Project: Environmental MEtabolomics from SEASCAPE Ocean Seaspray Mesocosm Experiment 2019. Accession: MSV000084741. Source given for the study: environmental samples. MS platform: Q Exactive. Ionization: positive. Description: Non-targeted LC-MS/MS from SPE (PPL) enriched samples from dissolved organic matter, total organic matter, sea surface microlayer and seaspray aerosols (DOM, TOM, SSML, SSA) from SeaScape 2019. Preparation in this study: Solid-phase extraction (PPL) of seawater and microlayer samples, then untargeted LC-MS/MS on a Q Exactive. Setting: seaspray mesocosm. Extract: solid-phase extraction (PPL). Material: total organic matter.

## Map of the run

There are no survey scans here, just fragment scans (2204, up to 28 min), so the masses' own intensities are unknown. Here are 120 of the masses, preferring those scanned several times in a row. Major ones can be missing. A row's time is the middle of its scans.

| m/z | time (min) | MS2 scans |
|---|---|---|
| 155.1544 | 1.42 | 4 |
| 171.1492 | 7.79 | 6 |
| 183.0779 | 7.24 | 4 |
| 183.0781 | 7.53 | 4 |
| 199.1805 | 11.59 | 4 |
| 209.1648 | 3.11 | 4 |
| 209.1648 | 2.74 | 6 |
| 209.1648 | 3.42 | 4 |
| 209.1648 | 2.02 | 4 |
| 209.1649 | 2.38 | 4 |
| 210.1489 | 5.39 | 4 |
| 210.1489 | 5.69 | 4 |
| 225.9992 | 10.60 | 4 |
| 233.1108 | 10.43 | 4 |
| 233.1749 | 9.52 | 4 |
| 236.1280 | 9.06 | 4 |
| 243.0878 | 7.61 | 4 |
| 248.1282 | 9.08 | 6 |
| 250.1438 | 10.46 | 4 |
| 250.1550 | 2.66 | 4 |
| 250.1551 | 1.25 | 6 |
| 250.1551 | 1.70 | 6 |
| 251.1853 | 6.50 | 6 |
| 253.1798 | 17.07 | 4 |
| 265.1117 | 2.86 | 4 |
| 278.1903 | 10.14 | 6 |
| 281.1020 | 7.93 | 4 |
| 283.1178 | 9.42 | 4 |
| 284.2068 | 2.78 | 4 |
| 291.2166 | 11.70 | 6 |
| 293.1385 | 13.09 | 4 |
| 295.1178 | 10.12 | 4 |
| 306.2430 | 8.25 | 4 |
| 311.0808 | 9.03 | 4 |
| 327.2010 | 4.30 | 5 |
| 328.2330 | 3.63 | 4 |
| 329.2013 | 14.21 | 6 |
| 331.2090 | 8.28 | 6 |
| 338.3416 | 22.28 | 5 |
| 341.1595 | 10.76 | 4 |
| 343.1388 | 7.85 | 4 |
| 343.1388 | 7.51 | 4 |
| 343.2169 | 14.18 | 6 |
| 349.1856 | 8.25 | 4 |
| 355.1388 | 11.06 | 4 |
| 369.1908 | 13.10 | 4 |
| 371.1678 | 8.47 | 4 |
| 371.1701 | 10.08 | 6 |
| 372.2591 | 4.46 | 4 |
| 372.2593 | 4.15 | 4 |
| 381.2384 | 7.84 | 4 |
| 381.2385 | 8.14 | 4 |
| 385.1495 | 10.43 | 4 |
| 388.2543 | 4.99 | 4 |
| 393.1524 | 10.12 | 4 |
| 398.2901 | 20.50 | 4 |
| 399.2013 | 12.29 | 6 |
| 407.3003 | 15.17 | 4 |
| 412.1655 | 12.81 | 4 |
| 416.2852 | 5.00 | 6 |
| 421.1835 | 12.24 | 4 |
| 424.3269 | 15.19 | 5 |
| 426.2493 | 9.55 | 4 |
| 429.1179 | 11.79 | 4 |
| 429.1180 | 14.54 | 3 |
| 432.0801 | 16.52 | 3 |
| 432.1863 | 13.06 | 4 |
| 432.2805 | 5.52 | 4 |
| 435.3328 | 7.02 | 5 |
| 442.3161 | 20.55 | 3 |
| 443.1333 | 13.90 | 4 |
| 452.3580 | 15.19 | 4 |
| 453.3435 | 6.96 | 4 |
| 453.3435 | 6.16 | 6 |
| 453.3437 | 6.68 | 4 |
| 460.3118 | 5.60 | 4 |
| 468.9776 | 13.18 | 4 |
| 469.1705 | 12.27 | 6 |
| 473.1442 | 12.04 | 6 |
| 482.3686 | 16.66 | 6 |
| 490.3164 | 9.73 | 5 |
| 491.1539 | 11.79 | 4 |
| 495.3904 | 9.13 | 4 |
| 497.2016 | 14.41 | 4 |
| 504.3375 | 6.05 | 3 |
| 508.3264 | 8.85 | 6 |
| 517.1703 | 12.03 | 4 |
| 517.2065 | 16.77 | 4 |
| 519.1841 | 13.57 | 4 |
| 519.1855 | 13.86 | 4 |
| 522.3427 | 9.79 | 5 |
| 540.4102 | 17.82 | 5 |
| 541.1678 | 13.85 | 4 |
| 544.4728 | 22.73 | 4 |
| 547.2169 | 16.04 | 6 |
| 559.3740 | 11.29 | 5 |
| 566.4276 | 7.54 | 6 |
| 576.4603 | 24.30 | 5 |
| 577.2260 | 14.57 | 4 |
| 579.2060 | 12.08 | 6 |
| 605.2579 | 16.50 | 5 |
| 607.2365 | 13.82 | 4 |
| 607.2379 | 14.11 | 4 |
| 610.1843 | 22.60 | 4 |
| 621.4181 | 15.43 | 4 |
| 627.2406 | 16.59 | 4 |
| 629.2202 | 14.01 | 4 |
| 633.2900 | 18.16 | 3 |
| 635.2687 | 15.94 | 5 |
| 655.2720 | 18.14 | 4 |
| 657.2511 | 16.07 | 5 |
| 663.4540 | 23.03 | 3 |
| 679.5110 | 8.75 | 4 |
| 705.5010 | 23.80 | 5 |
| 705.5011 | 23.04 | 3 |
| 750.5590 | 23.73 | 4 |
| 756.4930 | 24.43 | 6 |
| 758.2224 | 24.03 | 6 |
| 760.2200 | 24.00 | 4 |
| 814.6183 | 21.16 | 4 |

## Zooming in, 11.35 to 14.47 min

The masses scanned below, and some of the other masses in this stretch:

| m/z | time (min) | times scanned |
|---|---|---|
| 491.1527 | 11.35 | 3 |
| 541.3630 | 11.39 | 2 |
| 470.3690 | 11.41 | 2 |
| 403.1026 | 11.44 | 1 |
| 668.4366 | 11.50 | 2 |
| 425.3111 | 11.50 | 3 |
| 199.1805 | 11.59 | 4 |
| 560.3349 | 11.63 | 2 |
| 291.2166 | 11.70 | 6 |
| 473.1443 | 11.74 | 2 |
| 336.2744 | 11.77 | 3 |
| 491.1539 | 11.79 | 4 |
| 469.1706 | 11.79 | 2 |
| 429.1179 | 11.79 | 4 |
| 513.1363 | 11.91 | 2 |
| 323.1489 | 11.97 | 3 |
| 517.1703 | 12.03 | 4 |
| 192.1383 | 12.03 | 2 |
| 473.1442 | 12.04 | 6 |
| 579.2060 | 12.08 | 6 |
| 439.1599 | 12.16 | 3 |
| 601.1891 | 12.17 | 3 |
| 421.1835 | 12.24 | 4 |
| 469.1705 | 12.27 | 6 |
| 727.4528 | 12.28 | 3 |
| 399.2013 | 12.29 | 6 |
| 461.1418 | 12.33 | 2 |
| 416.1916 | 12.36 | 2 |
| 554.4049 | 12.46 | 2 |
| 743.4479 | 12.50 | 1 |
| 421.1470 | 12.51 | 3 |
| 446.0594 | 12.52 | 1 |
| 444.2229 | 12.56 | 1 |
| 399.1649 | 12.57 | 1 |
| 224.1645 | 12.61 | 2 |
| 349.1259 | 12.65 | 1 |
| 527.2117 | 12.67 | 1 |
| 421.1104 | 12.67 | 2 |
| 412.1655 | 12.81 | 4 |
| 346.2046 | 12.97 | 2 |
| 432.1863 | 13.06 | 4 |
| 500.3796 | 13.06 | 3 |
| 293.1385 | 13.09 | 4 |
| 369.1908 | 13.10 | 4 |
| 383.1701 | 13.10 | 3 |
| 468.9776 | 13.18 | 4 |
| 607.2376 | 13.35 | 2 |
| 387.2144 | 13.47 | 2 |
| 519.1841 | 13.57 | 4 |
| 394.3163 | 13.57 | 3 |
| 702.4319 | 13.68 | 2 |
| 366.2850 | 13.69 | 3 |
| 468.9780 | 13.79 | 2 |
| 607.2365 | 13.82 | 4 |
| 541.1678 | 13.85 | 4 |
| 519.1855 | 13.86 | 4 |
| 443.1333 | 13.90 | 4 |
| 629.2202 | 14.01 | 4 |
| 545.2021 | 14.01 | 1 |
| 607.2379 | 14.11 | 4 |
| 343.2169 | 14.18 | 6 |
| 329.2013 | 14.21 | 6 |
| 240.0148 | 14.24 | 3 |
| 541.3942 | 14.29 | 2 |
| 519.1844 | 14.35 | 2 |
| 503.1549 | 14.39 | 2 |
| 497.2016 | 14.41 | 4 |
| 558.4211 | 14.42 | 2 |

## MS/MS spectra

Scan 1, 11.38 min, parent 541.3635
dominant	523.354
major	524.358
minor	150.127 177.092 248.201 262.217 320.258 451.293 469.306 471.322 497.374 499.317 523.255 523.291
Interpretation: Ion formula probably C32H49N2O5+.
Assigned peaks:
- 523.354: C32H47N2O4+ loss of H2O
- 499.317: C29H43N2O5+ loss of C3H6
- 497.374: C31H49N2O3+ loss of CO2
- 471.322: C28H43N2O4+ loss of C4H6O
- 469.306: C28H41N2O4+ loss of C4H8O
- 320.258: C20H34NO2+
- 262.217: C17H28NO+
- 248.201: C16H26NO+
- 177.092: C11H13O2+
- 150.127: C10H16N+

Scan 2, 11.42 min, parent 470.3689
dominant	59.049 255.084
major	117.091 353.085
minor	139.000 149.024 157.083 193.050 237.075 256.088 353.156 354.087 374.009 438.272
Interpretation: Likely formula C23H48O8 ([M+NH4]+, ion C23H52NO8+).

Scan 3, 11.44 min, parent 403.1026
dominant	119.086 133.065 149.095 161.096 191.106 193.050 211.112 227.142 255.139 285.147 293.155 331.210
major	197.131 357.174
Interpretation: Ion formula probably C20H19O9+. This scan alone may not settle the call.

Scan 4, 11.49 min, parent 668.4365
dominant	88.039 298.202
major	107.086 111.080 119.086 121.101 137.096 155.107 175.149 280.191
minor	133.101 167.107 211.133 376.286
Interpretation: Ion formula probably C36H62NO10+.
Assigned peaks:
- 298.202: C16H28NO4+
- 280.191: C16H26NO3+
- 211.133: C12H19O3+
- 175.149: C13H19+
- 167.107: C10H15O2+
- 155.107: C9H15O2+
- 137.096: C9H13O+
- 133.101: C10H13+
- 121.101: C9H13+
- 119.086: C9H11+
- 111.080: C7H11O+
- 107.086: C8H11+
- 88.039: C3H6NO2+

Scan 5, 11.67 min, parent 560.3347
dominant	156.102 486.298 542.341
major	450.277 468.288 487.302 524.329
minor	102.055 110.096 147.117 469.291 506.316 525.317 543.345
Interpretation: By mass alone: 156.102 C8H14NO2+, 147.117 C11H15+, 110.096 C7H12N+, 102.055 C4H8NO2+.

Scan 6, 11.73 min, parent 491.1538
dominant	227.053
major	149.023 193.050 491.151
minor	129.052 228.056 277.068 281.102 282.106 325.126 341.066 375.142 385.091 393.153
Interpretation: Likely formula C22H28O11 ([M+Na]+, ion C22H28NaO11+). This scan alone may not settle the call.
Assigned peaks:
- 491.151: C22H28NaO11+ precursor
- 385.091: C20H17O8+
- 375.142: C18H24NaO7+
- 325.126: C14H22NaO7+
- 281.102: C14H17O6+
- 277.068: C12H14NaO6+
- 227.053: C8H12NaO6+
- 193.050: C10H9O4+
- 149.023: C8H5O3+
- 129.052: C4H10NaO3+

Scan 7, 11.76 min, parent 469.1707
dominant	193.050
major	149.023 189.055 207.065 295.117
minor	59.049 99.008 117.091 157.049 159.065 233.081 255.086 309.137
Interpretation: Comes out with scan 6, and together they fit one molecule, C22H28O11, as [M+Na]+ there and [M+H]+ here. So this ion is probably C22H29O11+.
Assigned peaks:
- 295.117: C15H19O6+
- 255.086: C12H15O6+
- 233.081: C13H13O4+
- 207.065: C11H11O4+
- 193.050: C10H9O4+
- 189.055: C11H9O3+
- 159.065: C7H11O4+
- 157.049: C7H9O4+
- 149.023: C8H5O3+
- 117.091: C6H13O2+
- 99.008: C4H3O3+
- 59.049: C3H7O+

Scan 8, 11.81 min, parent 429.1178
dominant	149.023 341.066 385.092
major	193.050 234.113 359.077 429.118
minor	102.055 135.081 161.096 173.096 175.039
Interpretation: Likely formula C22H20O9 ([M+H]+, ion C22H21O9+). Class: Carboxylic acids and derivatives.
Candidates for C22H20O9 [M+H]+, with the chance of each:
- O=C1OCCOCCOC(=O)c2cccc(c2)C(=O)OCCOC(=O)c2cccc1c2 0.27
- O=C1OCCOCCOC(=O)c2ccc(cc2)C(=O)OCCOC(=O)c2ccc1cc2 0.27
- other 0.46
Assigned peaks:
- 429.118: C22H21O9+ precursor
- 385.092: C20H17O8+ loss of C2H4O
- 359.077: C18H15O8+ loss of C4H6O
- 341.066: C18H13O7+ loss of C4H8O2
- 193.050: C10H9O4+
- 175.039: C10H7O3+
- 173.096: C12H13O+
- 161.096: C11H13O+
- 149.023: C8H5O3+
- 135.081: C9H11O+

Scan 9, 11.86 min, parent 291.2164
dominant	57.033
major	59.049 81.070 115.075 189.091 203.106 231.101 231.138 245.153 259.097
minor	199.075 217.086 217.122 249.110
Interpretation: Ion formula probably C15H31O5+. This scan alone may not settle the call.

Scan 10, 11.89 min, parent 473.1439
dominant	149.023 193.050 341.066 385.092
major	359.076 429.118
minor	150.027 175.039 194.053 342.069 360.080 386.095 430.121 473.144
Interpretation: Tentatively O=C1OCCOCCOC(=O)c2cccc(c2)C(=O)OCCOCCOC(=O)c2cccc1c2 or a related isomer (C24H24O10, [M+H]+). Class: Carboxylic acids and derivatives.
Assigned peaks:
- 473.144: C24H25O10+ precursor
- 429.118: C22H21O9+ loss of C2H4O
- 385.092: C20H17O8+ loss of C4H8O2
- 359.076: C18H15O8+
- 341.066: C18H13O7+
- 193.050: C10H9O4+
- 175.039: C10H7O3+
- 149.023: C8H5O3+

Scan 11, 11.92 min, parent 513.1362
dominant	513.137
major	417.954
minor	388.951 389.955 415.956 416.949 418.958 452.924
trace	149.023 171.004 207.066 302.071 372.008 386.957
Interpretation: Ion formula probably C24H26NaO11+.

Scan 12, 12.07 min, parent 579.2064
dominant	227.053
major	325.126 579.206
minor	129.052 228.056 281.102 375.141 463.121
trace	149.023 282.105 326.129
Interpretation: Likely formula C26H36O13 ([M+Na]+, ion C26H36NaO13+). This scan alone may not settle the call.
Assigned peaks:
- 579.206: C26H36NaO13+ precursor
- 463.121: C20H24NaO11+
- 375.141: C18H24NaO7+
- 325.126: C14H22NaO7+
- 281.102: C14H17O6+
- 227.053: C8H12NaO6+
- 149.023: C8H5O3+
- 129.052: C4H10NaO3+

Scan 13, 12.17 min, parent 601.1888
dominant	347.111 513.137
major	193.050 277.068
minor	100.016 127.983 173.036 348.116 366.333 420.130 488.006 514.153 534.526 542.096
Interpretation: Likely formula C28H34O13 ([M+Na]+, ion C28H34NaO13+). This scan alone may not settle the call.
Candidates for C28H34O13 [M+Na]+, with the chance of each:
- O=C(OCCOCCO)c1ccccc1C(=O)OCCOCCOC(=O)c1ccccc1C(=O)OCCOCCO 0.20
- O=C(OCCOCCO)c1ccc(C(=O)OCCOCCOC(=O)c2ccc(C(=O)OCCOCCO)cc2)cc1 (in silico) 0.12
- O=C(OCCOCCO)c1cccc(C(=O)OCCOCCOC(=O)c2cccc(C(=O)OCCOCCO)c2)c1 (in silico) 0.03
- other 0.65
Assigned peaks:
- 513.137: C24H26NaO11+ loss of C4H8O2
- 347.111: C16H20NaO7+
- 277.068: C12H14NaO6+
- 193.050: C10H9O4+

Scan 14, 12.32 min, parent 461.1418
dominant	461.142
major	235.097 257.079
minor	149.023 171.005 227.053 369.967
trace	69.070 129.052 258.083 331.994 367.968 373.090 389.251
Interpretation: Likely formula C21H26O10 ([M+Na]+, ion C21H26NaO10+).
Assigned peaks:
- 461.142: C21H26NaO10+ precursor
- 373.090: C17H18NaO8+ loss of C4H8O2
- 257.079: C13H14NaO4+
- 235.097: C13H15O4+
- 227.053: C8H12NaO6+
- 149.023: C8H5O3+
- 129.052: C4H10NaO3+
- 69.070: C5H9+

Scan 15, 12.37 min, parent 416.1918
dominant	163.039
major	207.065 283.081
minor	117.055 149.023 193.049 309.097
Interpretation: Likely formula C19H26O9 ([M+NH4]+, ion C19H30NO9+). Class: Benzene and substituted derivatives.
Assigned peaks:
- 283.081: C13H15O7+
- 207.065: C11H11O4+
- 193.049: C10H9O4+
- 163.039: C9H7O3+
- 149.023: C8H5O3+
- 117.055: C5H9O3+

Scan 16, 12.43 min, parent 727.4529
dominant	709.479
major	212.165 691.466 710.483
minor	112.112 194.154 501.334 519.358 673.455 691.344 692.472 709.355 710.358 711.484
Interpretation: Ion formula probably C41H63N2O9+. This scan alone may not settle the call.

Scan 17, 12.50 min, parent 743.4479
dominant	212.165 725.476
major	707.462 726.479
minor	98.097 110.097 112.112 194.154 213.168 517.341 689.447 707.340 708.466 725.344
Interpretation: By mass alone: 112.112 C7H14N+, 110.097 C7H12N+, 98.097 C6H12N+.

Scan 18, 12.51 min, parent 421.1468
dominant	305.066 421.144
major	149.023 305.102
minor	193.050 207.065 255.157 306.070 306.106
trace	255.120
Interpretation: Unassigned.

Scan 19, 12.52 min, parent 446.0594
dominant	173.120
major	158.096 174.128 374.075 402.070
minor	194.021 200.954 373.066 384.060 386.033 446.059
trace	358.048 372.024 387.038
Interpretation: Formula candidates: C15H17N3O11P+ 0.32. Neutral losses: CO2 to 402.070. By mass alone: 174.128 C12H16N+, 158.096 C11H12N+.

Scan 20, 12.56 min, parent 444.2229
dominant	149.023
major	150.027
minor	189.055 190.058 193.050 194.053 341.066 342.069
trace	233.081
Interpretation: Likely formula C21H30O9 ([M+NH4]+, ion C21H34NO9+). Class: Benzene and substituted derivatives.
Assigned peaks:
- 233.081: C13H13O4+
- 193.050: C10H9O4+
- 189.055: C11H9O3+
- 149.023: C8H5O3+

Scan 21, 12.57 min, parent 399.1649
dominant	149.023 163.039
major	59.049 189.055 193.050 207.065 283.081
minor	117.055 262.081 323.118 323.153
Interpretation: Ion formula probably C19H27O9+.
Assigned peaks:
- 283.081: C13H15O7+
- 207.065: C11H11O4+
- 193.050: C10H9O4+
- 189.055: C11H9O3+
- 163.039: C9H7O3+
- 149.023: C8H5O3+
- 117.055: C5H9O3+
- 59.049: C3H7O+

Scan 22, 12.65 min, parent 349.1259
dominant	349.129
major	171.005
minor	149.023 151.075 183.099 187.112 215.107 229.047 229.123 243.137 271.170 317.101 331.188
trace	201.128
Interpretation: Formula candidates: C16H22NaO7+ 0.30.

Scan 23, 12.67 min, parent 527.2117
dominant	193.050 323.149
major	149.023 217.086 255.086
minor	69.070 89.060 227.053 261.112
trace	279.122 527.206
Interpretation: Ion formula probably C25H35O12+. This ion alone may not settle the call.
Assigned peaks:
- 527.206: C25H35O12+ precursor
- 323.149: C17H23O6+
- 279.122: C15H19O5+
- 261.112: C15H17O4+
- 255.086: C12H15O6+
- 217.086: C13H13O3+
- 193.050: C10H9O4+
- 149.023: C8H5O3+
- 89.060: C4H9O2+
- 69.070: C5H9+

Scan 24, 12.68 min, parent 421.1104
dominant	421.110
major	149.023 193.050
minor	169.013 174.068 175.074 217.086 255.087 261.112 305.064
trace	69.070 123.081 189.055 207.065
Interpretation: Likely formula C18H22O10 ([M+Na]+, ion C18H22NaO10+). This ion alone may not settle the call.
Assigned peaks:
- 421.110: C18H22NaO10+ precursor
- 305.064: C13H14NaO7+
- 261.112: C15H17O4+
- 255.087: C12H15O6+
- 217.086: C13H13O3+
- 207.065: C11H11O4+
- 193.050: C10H9O4+
- 189.055: C11H9O3+
- 175.074: C11H11O2+
- 174.068: C11H10O2+•
- 169.013: C7H5O5+
- 149.023: C8H5O3+
- 123.081: C8H11O+
- 69.070: C5H9+

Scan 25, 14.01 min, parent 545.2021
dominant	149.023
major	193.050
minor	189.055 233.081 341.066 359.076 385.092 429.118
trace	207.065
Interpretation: Composition C28H33O11+; not identified further.
Assigned peaks:
- 429.118: C22H21O9+
- 385.092: C20H17O8+
- 359.076: C18H15O8+
- 341.066: C18H13O7+
- 233.081: C13H13O4+
- 207.065: C11H11O4+
- 193.050: C10H9O4+
- 189.055: C11H9O3+
- 149.023: C8H5O3+

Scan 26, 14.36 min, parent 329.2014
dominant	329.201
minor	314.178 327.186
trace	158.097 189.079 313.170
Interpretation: Ion formula probably C23H25N2+.
Assigned peaks:
- 329.201: C23H25N2+ precursor
- 314.178: C22H22N2+•
- 313.170: C22H21N2+ loss of CH4
- 158.097: C11H12N+

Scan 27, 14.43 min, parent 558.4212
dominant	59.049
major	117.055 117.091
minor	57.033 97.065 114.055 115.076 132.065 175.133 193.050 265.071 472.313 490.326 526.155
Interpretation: Composition C27H60NO10+; not identified further. Class: Organooxygen compounds.
Assigned peaks:
- 472.313: C21H46NO10+ loss of C6H14
- 193.050: C10H9O4+
- 175.133: C9H19O3+
- 117.091: C6H13O2+
- 117.055: C5H9O3+
- 115.076: C6H11O2+
- 97.065: C6H9O+
- 59.049: C3H7O+
- 57.033: C3H5O+

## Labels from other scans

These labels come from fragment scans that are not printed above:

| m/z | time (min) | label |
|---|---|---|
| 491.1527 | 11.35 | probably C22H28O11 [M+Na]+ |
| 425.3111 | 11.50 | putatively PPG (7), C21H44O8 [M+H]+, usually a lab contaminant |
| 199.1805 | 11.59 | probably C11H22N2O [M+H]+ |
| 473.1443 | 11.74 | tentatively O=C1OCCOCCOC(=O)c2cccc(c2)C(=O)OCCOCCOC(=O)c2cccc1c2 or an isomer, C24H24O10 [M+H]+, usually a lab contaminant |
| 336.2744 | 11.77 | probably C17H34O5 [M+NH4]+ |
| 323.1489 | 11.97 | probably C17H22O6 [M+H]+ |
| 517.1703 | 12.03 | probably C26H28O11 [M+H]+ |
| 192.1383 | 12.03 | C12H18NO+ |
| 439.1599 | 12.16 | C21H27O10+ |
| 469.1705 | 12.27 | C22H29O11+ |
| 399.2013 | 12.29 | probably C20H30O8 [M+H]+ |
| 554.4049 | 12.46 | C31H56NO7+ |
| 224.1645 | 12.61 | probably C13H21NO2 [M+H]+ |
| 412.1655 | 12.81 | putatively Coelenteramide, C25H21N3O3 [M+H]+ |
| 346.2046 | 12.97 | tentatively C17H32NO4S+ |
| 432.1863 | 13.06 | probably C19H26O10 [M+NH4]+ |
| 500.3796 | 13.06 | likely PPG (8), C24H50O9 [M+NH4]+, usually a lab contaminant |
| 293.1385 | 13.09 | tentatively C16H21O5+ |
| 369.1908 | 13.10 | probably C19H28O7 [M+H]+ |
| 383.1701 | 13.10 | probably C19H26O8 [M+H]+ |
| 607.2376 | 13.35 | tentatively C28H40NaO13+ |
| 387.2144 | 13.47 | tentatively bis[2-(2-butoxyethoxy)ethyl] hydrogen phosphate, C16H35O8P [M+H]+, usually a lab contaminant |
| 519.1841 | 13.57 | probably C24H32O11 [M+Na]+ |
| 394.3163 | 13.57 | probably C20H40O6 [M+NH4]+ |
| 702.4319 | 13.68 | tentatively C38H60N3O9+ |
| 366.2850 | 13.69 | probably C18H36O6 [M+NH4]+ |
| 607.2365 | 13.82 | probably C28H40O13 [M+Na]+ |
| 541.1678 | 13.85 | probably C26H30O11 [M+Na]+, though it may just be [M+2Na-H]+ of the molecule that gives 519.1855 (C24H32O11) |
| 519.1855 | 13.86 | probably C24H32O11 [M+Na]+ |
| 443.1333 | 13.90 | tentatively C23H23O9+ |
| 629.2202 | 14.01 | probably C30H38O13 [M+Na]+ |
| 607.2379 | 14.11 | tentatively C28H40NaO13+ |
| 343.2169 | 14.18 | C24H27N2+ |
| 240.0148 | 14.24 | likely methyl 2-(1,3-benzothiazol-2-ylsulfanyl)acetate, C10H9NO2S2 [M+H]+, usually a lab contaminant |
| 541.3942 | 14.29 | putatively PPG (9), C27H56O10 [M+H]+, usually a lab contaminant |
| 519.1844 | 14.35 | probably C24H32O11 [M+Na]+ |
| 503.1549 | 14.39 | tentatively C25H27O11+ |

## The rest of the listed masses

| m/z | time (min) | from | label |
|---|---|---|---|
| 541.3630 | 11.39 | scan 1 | tentatively C32H49N2O5+ |
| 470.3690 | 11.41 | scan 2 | probably C23H48O8 [M+NH4]+ |
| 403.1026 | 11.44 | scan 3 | tentatively C20H19O9+ |
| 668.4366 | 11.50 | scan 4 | tentatively C36H62NO10+ |
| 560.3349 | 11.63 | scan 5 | unknown |
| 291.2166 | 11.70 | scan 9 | tentatively C15H31O5+ |
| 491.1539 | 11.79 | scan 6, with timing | probably [M+Na]+ of the molecule that gives 469.1706 (C22H28O11) |
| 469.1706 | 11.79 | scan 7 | probably C22H28O11 [M+H]+ |
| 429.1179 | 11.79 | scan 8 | probably C22H20O9 [M+H]+ |
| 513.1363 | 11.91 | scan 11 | tentatively C24H26NaO11+ |
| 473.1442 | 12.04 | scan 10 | tentatively O=C1OCCOCCOC(=O)c2cccc(c2)C(=O)OCCOCCOC(=O)c2cccc1c2 or an isomer, C24H24O10 [M+H]+, usually a lab contaminant |
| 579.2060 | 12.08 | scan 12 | probably C26H36O13 [M+Na]+ |
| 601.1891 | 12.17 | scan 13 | probably C28H34O13 [M+Na]+ |
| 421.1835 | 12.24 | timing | probably [M+Na]+ of the molecule that gives 399.2013 (C20H30O8) |
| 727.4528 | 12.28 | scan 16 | tentatively C41H63N2O9+ |
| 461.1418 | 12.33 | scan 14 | probably C21H26O10 [M+Na]+ |
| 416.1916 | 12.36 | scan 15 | probably C19H26O9 [M+NH4]+ |
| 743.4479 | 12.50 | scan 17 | unknown |
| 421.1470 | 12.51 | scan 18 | unknown |
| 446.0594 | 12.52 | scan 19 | unknown |
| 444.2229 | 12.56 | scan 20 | probably C21H30O9 [M+NH4]+ |
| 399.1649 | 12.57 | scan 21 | tentatively C19H27O9+ |
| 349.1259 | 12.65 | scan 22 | unknown |
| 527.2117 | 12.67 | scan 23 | tentatively C25H35O12+ |
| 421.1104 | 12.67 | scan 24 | probably C18H22O10 [M+Na]+ |
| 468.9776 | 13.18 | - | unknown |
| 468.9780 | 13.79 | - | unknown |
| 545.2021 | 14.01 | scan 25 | C28H33O11+ |
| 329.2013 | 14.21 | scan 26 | tentatively C23H25N2+ |
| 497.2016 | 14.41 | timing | probably [M+H]+ of the molecule that gives 519.1844 (C24H32O11) |
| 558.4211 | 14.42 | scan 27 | C27H60NO10+ |

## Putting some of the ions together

- At 11.79 min, 2 masses probably come from one molecule, C22H28O11: 469.1706 [M+H]+ and 491.1539 [M+Na]+.
- At 12.29 min, 2 masses probably come from one molecule, C20H30O8: 399.2013 [M+H]+ and 421.1835 [M+Na]+.
- At 14.35 min, 2 masses probably come from one molecule, C24H32O11: 519.1844 [M+Na]+ and 497.2016 [M+H]+.